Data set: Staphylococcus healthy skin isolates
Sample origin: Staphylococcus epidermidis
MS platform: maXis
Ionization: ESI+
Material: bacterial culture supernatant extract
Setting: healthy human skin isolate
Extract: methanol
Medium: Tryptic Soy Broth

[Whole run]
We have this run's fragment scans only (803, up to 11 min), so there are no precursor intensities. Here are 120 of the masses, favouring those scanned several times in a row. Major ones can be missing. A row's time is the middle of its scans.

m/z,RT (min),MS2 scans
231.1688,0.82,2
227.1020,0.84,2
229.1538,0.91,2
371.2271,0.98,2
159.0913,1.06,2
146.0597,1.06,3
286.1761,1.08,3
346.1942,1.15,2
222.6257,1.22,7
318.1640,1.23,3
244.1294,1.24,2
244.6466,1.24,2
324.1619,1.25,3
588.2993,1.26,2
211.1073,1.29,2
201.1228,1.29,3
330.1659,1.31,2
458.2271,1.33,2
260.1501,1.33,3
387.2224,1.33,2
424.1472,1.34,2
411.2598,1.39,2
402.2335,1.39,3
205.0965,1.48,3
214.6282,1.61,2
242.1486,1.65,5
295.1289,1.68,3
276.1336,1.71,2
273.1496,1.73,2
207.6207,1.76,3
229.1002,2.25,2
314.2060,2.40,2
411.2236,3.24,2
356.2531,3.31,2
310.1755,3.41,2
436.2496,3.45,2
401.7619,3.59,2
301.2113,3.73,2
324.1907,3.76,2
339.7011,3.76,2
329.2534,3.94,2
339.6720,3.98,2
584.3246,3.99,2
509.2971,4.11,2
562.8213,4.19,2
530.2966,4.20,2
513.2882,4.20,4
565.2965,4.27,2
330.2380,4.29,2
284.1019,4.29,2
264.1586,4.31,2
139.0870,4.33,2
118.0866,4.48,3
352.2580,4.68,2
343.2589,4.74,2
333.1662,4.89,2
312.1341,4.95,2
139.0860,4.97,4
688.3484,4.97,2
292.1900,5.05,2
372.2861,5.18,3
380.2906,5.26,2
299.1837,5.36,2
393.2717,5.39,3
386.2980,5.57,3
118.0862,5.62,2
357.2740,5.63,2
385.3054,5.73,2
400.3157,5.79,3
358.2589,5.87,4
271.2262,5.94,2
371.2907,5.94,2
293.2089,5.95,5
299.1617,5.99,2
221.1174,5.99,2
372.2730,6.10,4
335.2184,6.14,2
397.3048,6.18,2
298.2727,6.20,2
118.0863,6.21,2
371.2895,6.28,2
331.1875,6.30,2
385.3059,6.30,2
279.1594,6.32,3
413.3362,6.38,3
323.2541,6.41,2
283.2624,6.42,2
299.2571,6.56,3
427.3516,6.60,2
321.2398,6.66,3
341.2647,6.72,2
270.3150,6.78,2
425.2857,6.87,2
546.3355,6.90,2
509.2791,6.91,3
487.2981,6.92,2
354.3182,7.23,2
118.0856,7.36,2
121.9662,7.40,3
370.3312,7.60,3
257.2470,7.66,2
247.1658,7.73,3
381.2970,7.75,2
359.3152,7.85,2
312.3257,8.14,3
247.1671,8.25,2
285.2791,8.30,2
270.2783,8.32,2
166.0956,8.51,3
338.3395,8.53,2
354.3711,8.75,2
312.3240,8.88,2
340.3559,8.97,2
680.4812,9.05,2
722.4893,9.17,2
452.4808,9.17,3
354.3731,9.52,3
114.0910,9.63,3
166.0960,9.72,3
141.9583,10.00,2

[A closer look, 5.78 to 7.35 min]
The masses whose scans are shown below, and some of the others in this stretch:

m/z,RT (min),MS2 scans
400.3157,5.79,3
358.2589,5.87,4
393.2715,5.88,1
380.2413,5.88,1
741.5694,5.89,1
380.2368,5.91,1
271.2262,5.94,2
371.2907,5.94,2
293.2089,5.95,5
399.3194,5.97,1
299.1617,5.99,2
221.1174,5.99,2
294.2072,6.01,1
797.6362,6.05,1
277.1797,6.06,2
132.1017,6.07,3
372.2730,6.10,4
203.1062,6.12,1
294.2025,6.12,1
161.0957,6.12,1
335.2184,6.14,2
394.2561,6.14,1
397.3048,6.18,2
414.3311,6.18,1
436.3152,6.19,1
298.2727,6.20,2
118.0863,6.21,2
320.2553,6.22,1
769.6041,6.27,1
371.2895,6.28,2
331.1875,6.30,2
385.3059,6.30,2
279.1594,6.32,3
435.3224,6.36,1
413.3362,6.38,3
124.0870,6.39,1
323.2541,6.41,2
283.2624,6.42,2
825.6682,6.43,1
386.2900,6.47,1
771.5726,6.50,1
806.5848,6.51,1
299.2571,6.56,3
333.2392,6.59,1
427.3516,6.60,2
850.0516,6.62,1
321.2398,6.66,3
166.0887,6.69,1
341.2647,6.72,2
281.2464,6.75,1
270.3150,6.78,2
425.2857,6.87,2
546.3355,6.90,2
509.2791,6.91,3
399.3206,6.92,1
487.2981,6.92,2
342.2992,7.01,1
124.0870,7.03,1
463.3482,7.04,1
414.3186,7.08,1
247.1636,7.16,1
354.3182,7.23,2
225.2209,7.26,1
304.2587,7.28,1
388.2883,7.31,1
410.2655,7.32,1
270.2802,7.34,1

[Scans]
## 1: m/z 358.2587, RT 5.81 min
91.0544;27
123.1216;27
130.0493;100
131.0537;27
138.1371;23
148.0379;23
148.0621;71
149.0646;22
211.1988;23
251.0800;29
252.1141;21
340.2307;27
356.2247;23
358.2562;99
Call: Assigned ions: 148.0621 C5H10NO4+, 148.0379 C8H6NO2+, 130.0493 C5H8NO3+, 91.0544 C7H7+. Tentatively 2-(tetradecanoylamino)pentanedioic acid, CCCCCCCCCCCCCC(=O)NC(CCC(=O)O)C(=O)O or a related isomer (C19H35NO5, [M+H]+).

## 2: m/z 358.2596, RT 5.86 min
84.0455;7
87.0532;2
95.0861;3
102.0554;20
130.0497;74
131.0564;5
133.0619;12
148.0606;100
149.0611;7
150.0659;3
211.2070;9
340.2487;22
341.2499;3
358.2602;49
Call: Fragment formulas: 340.2487 C19H34NO4+, 148.0606 C5H10NO4+, 130.0497 C5H8NO3+, 102.0554 C4H8NO2+. [M+H]+ of C19H35NO5; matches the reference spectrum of CCCCCCCCCCCCCC(=O)NC(CCC(=O)O)C(=O)O. The spectrum does not place double bonds or branches.

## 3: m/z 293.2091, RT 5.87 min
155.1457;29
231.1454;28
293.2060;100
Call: Tentative composition C16H30NaO3+. This ion alone may not settle the call.

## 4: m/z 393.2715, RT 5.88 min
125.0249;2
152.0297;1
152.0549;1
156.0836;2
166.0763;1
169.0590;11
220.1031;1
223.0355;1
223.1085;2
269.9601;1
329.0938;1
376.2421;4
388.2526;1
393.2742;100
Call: Composition C20H38N2NaO4+; not identified further. This ion alone may not settle the call. Confidence 0.96.

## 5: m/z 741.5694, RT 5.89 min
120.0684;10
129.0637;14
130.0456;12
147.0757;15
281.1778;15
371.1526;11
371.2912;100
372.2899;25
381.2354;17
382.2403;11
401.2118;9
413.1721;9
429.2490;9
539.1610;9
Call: Tentative composition C40H77N4O8+. This ion alone may not settle the call. Confidence 0.54.

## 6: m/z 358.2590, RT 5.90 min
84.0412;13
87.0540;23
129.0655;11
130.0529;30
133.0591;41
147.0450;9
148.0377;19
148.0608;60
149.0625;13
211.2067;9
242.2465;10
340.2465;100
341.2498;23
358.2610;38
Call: Assigned product ions: 340.2465 C19H34NO4+, 148.0608 C5H10NO4+. Tentative composition C19H36NO5+. Confidence 0.59.
Candidates for C19H35NO5 [M+H]+, with the chance of each: 0.19 2-(tetradecanoylamino)pentanedioic acid, CCCCCCCCCCCCCC(=O)NC(CCC(=O)O)C(=O)O; 0.04 4-amino-5-oxo-5-tetradecanoyloxypentanoic acid, CCCCCCCCCCCCCC(=O)OC(=O)C(N)CCC(=O)O; 0.77 something else

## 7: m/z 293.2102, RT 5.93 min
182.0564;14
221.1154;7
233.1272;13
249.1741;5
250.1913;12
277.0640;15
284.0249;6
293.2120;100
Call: Tentative composition C18H29O3+. A better scan would help confirm this.

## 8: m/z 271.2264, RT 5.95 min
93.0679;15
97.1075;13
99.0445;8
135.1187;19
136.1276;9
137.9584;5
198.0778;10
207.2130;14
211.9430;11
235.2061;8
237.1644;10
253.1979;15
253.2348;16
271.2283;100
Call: Losses from the precursor: 2 H2O to 235.2061, CH2O2 + H2O to 207.2130. Tentative composition C16H31O3+. A better scan would help confirm this.

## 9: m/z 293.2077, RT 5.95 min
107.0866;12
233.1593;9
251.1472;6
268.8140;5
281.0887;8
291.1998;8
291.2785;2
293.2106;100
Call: Tentative composition C18H29O3+. A better scan would help confirm this.

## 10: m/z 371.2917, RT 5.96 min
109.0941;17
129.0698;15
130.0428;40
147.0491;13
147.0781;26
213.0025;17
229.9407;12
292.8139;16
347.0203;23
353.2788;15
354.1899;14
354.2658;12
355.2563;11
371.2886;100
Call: Losses from the precursor: NH3 to 354.2658. Composition C20H39N2O4+; not identified further. A better scan would help confirm this.

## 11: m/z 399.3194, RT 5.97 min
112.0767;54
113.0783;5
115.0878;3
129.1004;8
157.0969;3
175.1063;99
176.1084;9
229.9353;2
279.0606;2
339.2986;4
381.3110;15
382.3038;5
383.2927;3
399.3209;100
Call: Peaks explained: 175.1063 C7H15N2O3+, 112.0767 C6H10NO+. Ion C22H43N2O4+, likely [M+H]+ of C22H42N2O4; structure open. Confidence 0.97. Likely class: Carboxylic acids and derivatives.
Candidates for C22H42N2O4 [M+H]+, with the chance of each: 0.15 CCCCCCCCCCCCCCC(=O)NC(CCCNC(C)=O)C(=O)O (in silico); 0.05 CCCCCCCCCCCCCCC(=O)NCCCC(NC(C)=O)C(=O)O (in silico); 0.80 something else

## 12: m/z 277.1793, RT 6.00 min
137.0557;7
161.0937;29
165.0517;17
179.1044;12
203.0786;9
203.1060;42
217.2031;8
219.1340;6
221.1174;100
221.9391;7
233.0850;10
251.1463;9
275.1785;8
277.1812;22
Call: Fragments: 221.1174 C13H17O3+, 203.1060 C13H15O2+. Composition C17H25O3+; not identified further. Confidence 0.93.

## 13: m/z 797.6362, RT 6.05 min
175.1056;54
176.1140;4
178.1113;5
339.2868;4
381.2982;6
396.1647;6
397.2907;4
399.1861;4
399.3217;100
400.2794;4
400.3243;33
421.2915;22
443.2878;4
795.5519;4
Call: Comes out with scan 11, and the two masses fit one molecule, C22H42N2O4, as [M+H]+ there and [2M+H]+ here. So this ion is probably C44H85N4O8+.

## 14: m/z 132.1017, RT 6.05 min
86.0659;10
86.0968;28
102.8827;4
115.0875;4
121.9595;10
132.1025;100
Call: Ion C6H14NO2+, likely [M+H]+ of C6H13NO2; structure open. Confidence 0.92. Likely class: Carboxylic acids and derivatives.

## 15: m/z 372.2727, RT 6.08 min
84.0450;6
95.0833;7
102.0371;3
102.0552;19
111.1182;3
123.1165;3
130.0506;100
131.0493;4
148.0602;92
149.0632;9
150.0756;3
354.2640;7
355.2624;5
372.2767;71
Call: Assigned ions: 148.0602 C5H10NO4+, 130.0506 C5H8NO3+. Ion C20H38NO5+, likely [M+H]+ of C20H37NO5; structure open. Confidence 0.97. Likely class: Carboxylic acids and derivatives.
Candidates for C20H37NO5 [M+H]+, with the chance of each: 0.10 2-(pentadecanoylamino)pentanedioic acid, CCCCCCCCCCCCCCC(=O)NC(CCC(=O)O)C(=O)O (in silico); 0.90 something else

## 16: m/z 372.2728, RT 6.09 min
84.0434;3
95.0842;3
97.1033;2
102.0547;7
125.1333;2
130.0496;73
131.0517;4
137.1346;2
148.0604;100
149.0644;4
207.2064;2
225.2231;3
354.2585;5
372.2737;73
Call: [M+H]+ of C20H37NO5; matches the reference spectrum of CCCCCCCCCCCCCCC(=O)NC(CCC(=O)O)C(=O)O. Chain, branch and double-bond positions are not determined.

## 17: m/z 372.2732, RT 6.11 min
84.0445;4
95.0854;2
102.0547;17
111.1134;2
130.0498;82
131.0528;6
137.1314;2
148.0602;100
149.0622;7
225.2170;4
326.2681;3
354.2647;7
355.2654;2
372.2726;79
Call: Assigned ions: 148.0602 C5H10NO4+, 130.0498 C5H8NO3+, 102.0547 C4H8NO2+. C20H37NO5, [M+H]+, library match (level 2). SMILES CCCCCCCCCCCCCCC(=O)NC(CCC(=O)O)C(=O)O The spectrum does not place double bonds or branches.

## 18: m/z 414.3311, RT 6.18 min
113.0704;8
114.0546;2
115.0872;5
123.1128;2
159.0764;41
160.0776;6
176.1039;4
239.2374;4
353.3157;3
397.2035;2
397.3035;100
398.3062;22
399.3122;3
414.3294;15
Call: Fragments: 397.3035 C22H41N2O4+, 159.0764 C6H11N2O3+, 113.0704 C5H9N2O+. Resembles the [M+H]+ spectrum of Citrulline-C12:0 (CCCCCCCCCCCC(=O)NC(CCCNC(N)=O)C(=O)O, m/z 358.2700); the precursor differs by +C4H8. Ion C22H44N3O4+, neutral C22H43N3O4. The link is tentative.

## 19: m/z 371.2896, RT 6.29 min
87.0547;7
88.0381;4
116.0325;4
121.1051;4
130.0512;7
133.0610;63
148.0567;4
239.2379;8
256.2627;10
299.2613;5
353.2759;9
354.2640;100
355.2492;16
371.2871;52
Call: Fragments: 354.2640 C20H36NO4+, 353.2759 C20H37N2O3+, 256.2627 C16H34NO+, 239.2379 C16H31O+, 133.0610 C4H9N2O3+, 130.0512 C5H8NO3+. Composition C20H39N2O4+; not identified further. Confidence 0.99.

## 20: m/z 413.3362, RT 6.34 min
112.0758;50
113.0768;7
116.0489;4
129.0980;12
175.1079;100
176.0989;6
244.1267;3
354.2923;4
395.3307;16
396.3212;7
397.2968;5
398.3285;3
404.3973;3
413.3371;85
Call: Assigned ions: 175.1079 C7H15N2O3+, 112.0758 C6H10NO+. Ion C23H45N2O4+, likely [M+H]+ of C23H44N2O4; structure open. Confidence 0.95. Likely class: Carboxylic acids and derivatives.
Candidates for C23H44N2O4 [M+H]+, with the chance of each: 0.18 CCCCCCCCCCCCCCCC(=O)NC(CCCNC(C)=O)C(=O)O (in silico); 0.12 CCCCCCCCCCCCCCCC(=O)NCCCC(NC(C)=O)C(=O)O; 0.70 something else

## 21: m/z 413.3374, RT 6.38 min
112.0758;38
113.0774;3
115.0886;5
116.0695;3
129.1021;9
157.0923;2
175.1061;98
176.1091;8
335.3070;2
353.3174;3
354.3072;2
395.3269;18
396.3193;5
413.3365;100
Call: Fragments: 175.1061 C7H15N2O3+, 112.0758 C6H10NO+. Ion C23H45N2O4+, likely [M+H]+ of C23H44N2O4; structure open. Confidence 0.98. Likely class: Carboxylic acids and derivatives.
Candidates for C23H44N2O4 [M+H]+, with the chance of each: 0.18 CCCCCCCCCCCCCCCC(=O)NC(CCCNC(C)=O)C(=O)O (in silico); 0.12 CCCCCCCCCCCCCCCC(=O)NCCCC(NC(C)=O)C(=O)O; 0.70 something else

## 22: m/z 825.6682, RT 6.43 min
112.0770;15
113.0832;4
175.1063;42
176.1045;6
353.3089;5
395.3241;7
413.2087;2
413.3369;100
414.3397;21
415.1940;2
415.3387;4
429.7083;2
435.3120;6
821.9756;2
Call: Appears at about the same time as scan 20, and together they fit one molecule, C23H44N2O4, as [M+H]+ there and [2M+H]+ here. So this ion is probably C46H89N4O8+.

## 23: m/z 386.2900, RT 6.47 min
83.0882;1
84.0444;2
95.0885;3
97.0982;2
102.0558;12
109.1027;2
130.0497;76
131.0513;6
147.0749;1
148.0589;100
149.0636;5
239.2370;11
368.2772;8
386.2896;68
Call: Assigned product ions: 148.0589 C5H10NO4+, 130.0497 C5H8NO3+. [M+H]+ of C21H39NO5; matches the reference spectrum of CCCCCCCCCCCCCCCC(=O)NC(CCC(=O)O)C(=O)O. Chain, branch and double-bond positions are not determined.

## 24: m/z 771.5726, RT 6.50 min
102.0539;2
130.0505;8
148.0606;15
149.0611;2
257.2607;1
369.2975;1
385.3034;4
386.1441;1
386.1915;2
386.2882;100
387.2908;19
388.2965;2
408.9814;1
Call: Appears at about the same time as scan 23, and together they fit one molecule, C21H39NO5, as [M+H]+ there and [2M+H]+ here. That would make the ion C42H79N2O10+.

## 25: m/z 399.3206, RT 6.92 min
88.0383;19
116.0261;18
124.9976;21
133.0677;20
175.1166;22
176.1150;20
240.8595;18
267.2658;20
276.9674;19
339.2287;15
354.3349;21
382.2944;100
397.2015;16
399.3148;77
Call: Losses from the precursor: NH3 to 382.2944. Small ions: 88.0383 C3H6NO2+. Ranked ion formulas (unconfirmed): C22H43N2O4+ 0.65. If right, neutral C22H42N2O4, [M+H]+. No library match.

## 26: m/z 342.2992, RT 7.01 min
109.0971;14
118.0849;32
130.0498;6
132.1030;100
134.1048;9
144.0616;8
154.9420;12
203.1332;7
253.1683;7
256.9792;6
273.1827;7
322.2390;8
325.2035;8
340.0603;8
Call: Composition C20H40NO3+; not identified further. Confidence 0.99. Likely class: Carboxylic acids and derivatives.

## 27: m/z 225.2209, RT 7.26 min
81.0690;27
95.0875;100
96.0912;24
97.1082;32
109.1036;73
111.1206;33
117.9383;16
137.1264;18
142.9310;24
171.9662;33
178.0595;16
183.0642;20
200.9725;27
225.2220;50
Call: Composition C15H29O+; not identified further. A better scan would help confirm this. Some main peaks are unassigned, so the spectrum may be mixed.

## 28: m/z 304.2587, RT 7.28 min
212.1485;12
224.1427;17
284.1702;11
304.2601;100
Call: Tentative composition C18H35NNaO+. This ion alone may not settle the call.

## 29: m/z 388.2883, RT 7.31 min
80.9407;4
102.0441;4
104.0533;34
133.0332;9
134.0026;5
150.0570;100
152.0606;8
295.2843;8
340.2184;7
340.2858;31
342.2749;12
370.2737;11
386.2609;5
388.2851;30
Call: Losses: CH4S (methanethiol) to 340.2858. Level 3: C21H41NO3S | [M+H]+ | Met-C16:0 or isomer | CCCCCCCCCCCCCCCC(=O)NC(CCSC)C(=O)O The spectrum does not place double bonds or branches.

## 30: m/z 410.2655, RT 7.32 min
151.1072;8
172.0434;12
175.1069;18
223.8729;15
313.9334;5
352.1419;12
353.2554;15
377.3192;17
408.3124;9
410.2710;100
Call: Composition C21H41NNaO3S+; not identified further. This ion alone may not settle the call.

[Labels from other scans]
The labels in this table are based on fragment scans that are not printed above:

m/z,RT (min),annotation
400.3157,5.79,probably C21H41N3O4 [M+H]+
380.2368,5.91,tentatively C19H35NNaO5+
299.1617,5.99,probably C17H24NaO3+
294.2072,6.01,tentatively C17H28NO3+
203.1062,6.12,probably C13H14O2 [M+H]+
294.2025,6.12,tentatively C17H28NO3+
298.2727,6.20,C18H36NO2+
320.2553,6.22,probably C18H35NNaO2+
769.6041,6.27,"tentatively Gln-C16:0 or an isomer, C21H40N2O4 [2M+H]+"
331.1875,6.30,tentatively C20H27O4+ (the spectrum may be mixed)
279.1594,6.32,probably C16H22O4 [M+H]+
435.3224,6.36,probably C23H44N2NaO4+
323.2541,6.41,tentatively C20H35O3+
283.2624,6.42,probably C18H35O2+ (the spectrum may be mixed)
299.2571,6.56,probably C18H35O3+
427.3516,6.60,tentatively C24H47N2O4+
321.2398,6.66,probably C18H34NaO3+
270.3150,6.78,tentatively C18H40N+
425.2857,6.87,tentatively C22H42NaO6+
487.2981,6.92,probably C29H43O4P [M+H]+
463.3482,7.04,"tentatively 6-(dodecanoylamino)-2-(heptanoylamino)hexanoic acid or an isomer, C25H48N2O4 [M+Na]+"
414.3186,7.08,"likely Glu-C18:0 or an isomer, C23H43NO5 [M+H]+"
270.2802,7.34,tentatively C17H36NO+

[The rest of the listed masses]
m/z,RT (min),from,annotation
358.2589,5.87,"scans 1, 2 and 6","putatively CCCCCCCCCCCCCC(=O)NC(CCC(=O)O)C(=O)O or an isomer, C19H35NO5 [M+H]+"
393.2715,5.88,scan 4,probably C20H38N2NaO4+
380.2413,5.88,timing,probably [M+Na]+ of the molecule that gives 358.2589 (putatively CCCCCCCCCCCCCC(=O)NC(CCC(=O)O)C(=O)O or an isomer)
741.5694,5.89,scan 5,tentatively C40H77N4O8+
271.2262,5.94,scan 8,tentatively C16H31O3+
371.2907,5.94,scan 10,probably C20H39N2O4+
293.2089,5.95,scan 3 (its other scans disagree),tentatively C16H30NaO3+
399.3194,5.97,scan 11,probably C22H42N2O4 [M+H]+
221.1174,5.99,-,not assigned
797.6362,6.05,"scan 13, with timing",probably [2M+H]+ of the molecule that gives 399.3194 (C22H42N2O4)
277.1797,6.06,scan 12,C17H25O3+
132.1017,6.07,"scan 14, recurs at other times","probably C6H13NO2 [M+H]+ (perhaps background, or a peak's tail)"
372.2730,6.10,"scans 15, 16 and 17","putatively CCCCCCCCCCCCCCC(=O)NC(CCC(=O)O)C(=O)O or an isomer, C20H37NO5 [M+H]+"
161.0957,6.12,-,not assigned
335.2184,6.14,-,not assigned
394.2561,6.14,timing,probably [M+Na]+ of the molecule that gives 372.2730 (putatively CCCCCCCCCCCCCCC(=O)NC(CCC(=O)O)C(=O)O or an isomer)
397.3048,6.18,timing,probably [M+H-NH3]+ of the molecule that gives 414.3311 (C22H43N3O4)
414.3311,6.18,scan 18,probably C22H43N3O4 [M+H]+
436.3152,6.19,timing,probably [M+Na]+ of the molecule that gives 414.3311 (C22H43N3O4)
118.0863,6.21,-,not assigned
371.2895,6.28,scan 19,C20H39N2O4+
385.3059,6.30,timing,probably [M+H]+ of the molecule that gives 769.6041 (tentatively Gln-C16:0 or an isomer)
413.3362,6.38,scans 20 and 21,probably C23H44N2O4 [M+H]+
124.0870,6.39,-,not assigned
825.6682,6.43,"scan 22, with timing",probably [2M+H]+ of the molecule that gives 413.3362 (C23H44N2O4)
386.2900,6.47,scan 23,"putatively CCCCCCCCCCCCCCCC(=O)NC(CCC(=O)O)C(=O)O or an isomer, C21H39NO5 [M+H]+"
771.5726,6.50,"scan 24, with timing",probably [2M+H]+ of the molecule that gives 386.2900 (putatively CCCCCCCCCCCCCCCC(=O)NC(CCC(=O)O)C(=O)O or an isomer)
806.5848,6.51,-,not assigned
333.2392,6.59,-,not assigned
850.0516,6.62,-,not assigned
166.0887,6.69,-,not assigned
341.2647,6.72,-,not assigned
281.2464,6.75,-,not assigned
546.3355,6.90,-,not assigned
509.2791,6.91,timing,probably [M+Na]+ of the molecule that gives 487.2981 (C29H43O4P)
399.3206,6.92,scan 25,not assigned
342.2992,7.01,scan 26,C20H40NO3+
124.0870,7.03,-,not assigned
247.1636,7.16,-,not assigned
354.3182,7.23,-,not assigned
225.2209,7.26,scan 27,probably C15H29O+ (the spectrum may be mixed)
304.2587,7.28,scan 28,tentatively C18H35NNaO+
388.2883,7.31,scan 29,"tentatively Met-C16:0 or an isomer, C21H41NO3S [M+H]+"
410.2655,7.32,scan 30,probably C21H41NNaO3S+

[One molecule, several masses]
- At 5.87 min, 2 masses probably come from one molecule, putatively CCCCCCCCCCCCCC(=O)NC(CCC(=O)O)C(=O)O or an isomer (C19H35NO5): 358.2589 [M+H]+ and 380.2413 [M+Na]+.
- At 5.97 min, 2 masses probably come from one molecule, C22H42N2O4: 399.3194 [M+H]+ and 797.6362 [2M+H]+.
- At 6.10 min, 2 masses probably come from one molecule, putatively CCCCCCCCCCCCCCC(=O)NC(CCC(=O)O)C(=O)O or an isomer (C20H37NO5): 372.2730 [M+H]+ and 394.2561 [M+Na]+.
- At 6.18 min, 3 masses probably come from one molecule, C22H43N3O4: 414.3311 [M+H]+, 436.3152 [M+Na]+ and 397.3048 [M+H-NH3]+.
- At 6.27 min, 2 masses probably come from one molecule, tentatively Gln-C16:0 or an isomer (C21H40N2O4): 769.6041 [2M+H]+ and 385.3059 [M+H]+.
- At 6.38 min, 2 masses probably come from one molecule, C23H44N2O4: 413.3362 [M+H]+ and 825.6682 [2M+H]+.
- At 6.47 min, 2 masses probably come from one molecule, putatively CCCCCCCCCCCCCCCC(=O)NC(CCC(=O)O)C(=O)O or an isomer (C21H39NO5): 386.2900 [M+H]+ and 771.5726 [2M+H]+.
- At 6.92 min, 2 masses probably come from one molecule, C29H43O4P: 487.2981 [M+H]+ and 509.2791 [M+Na]+.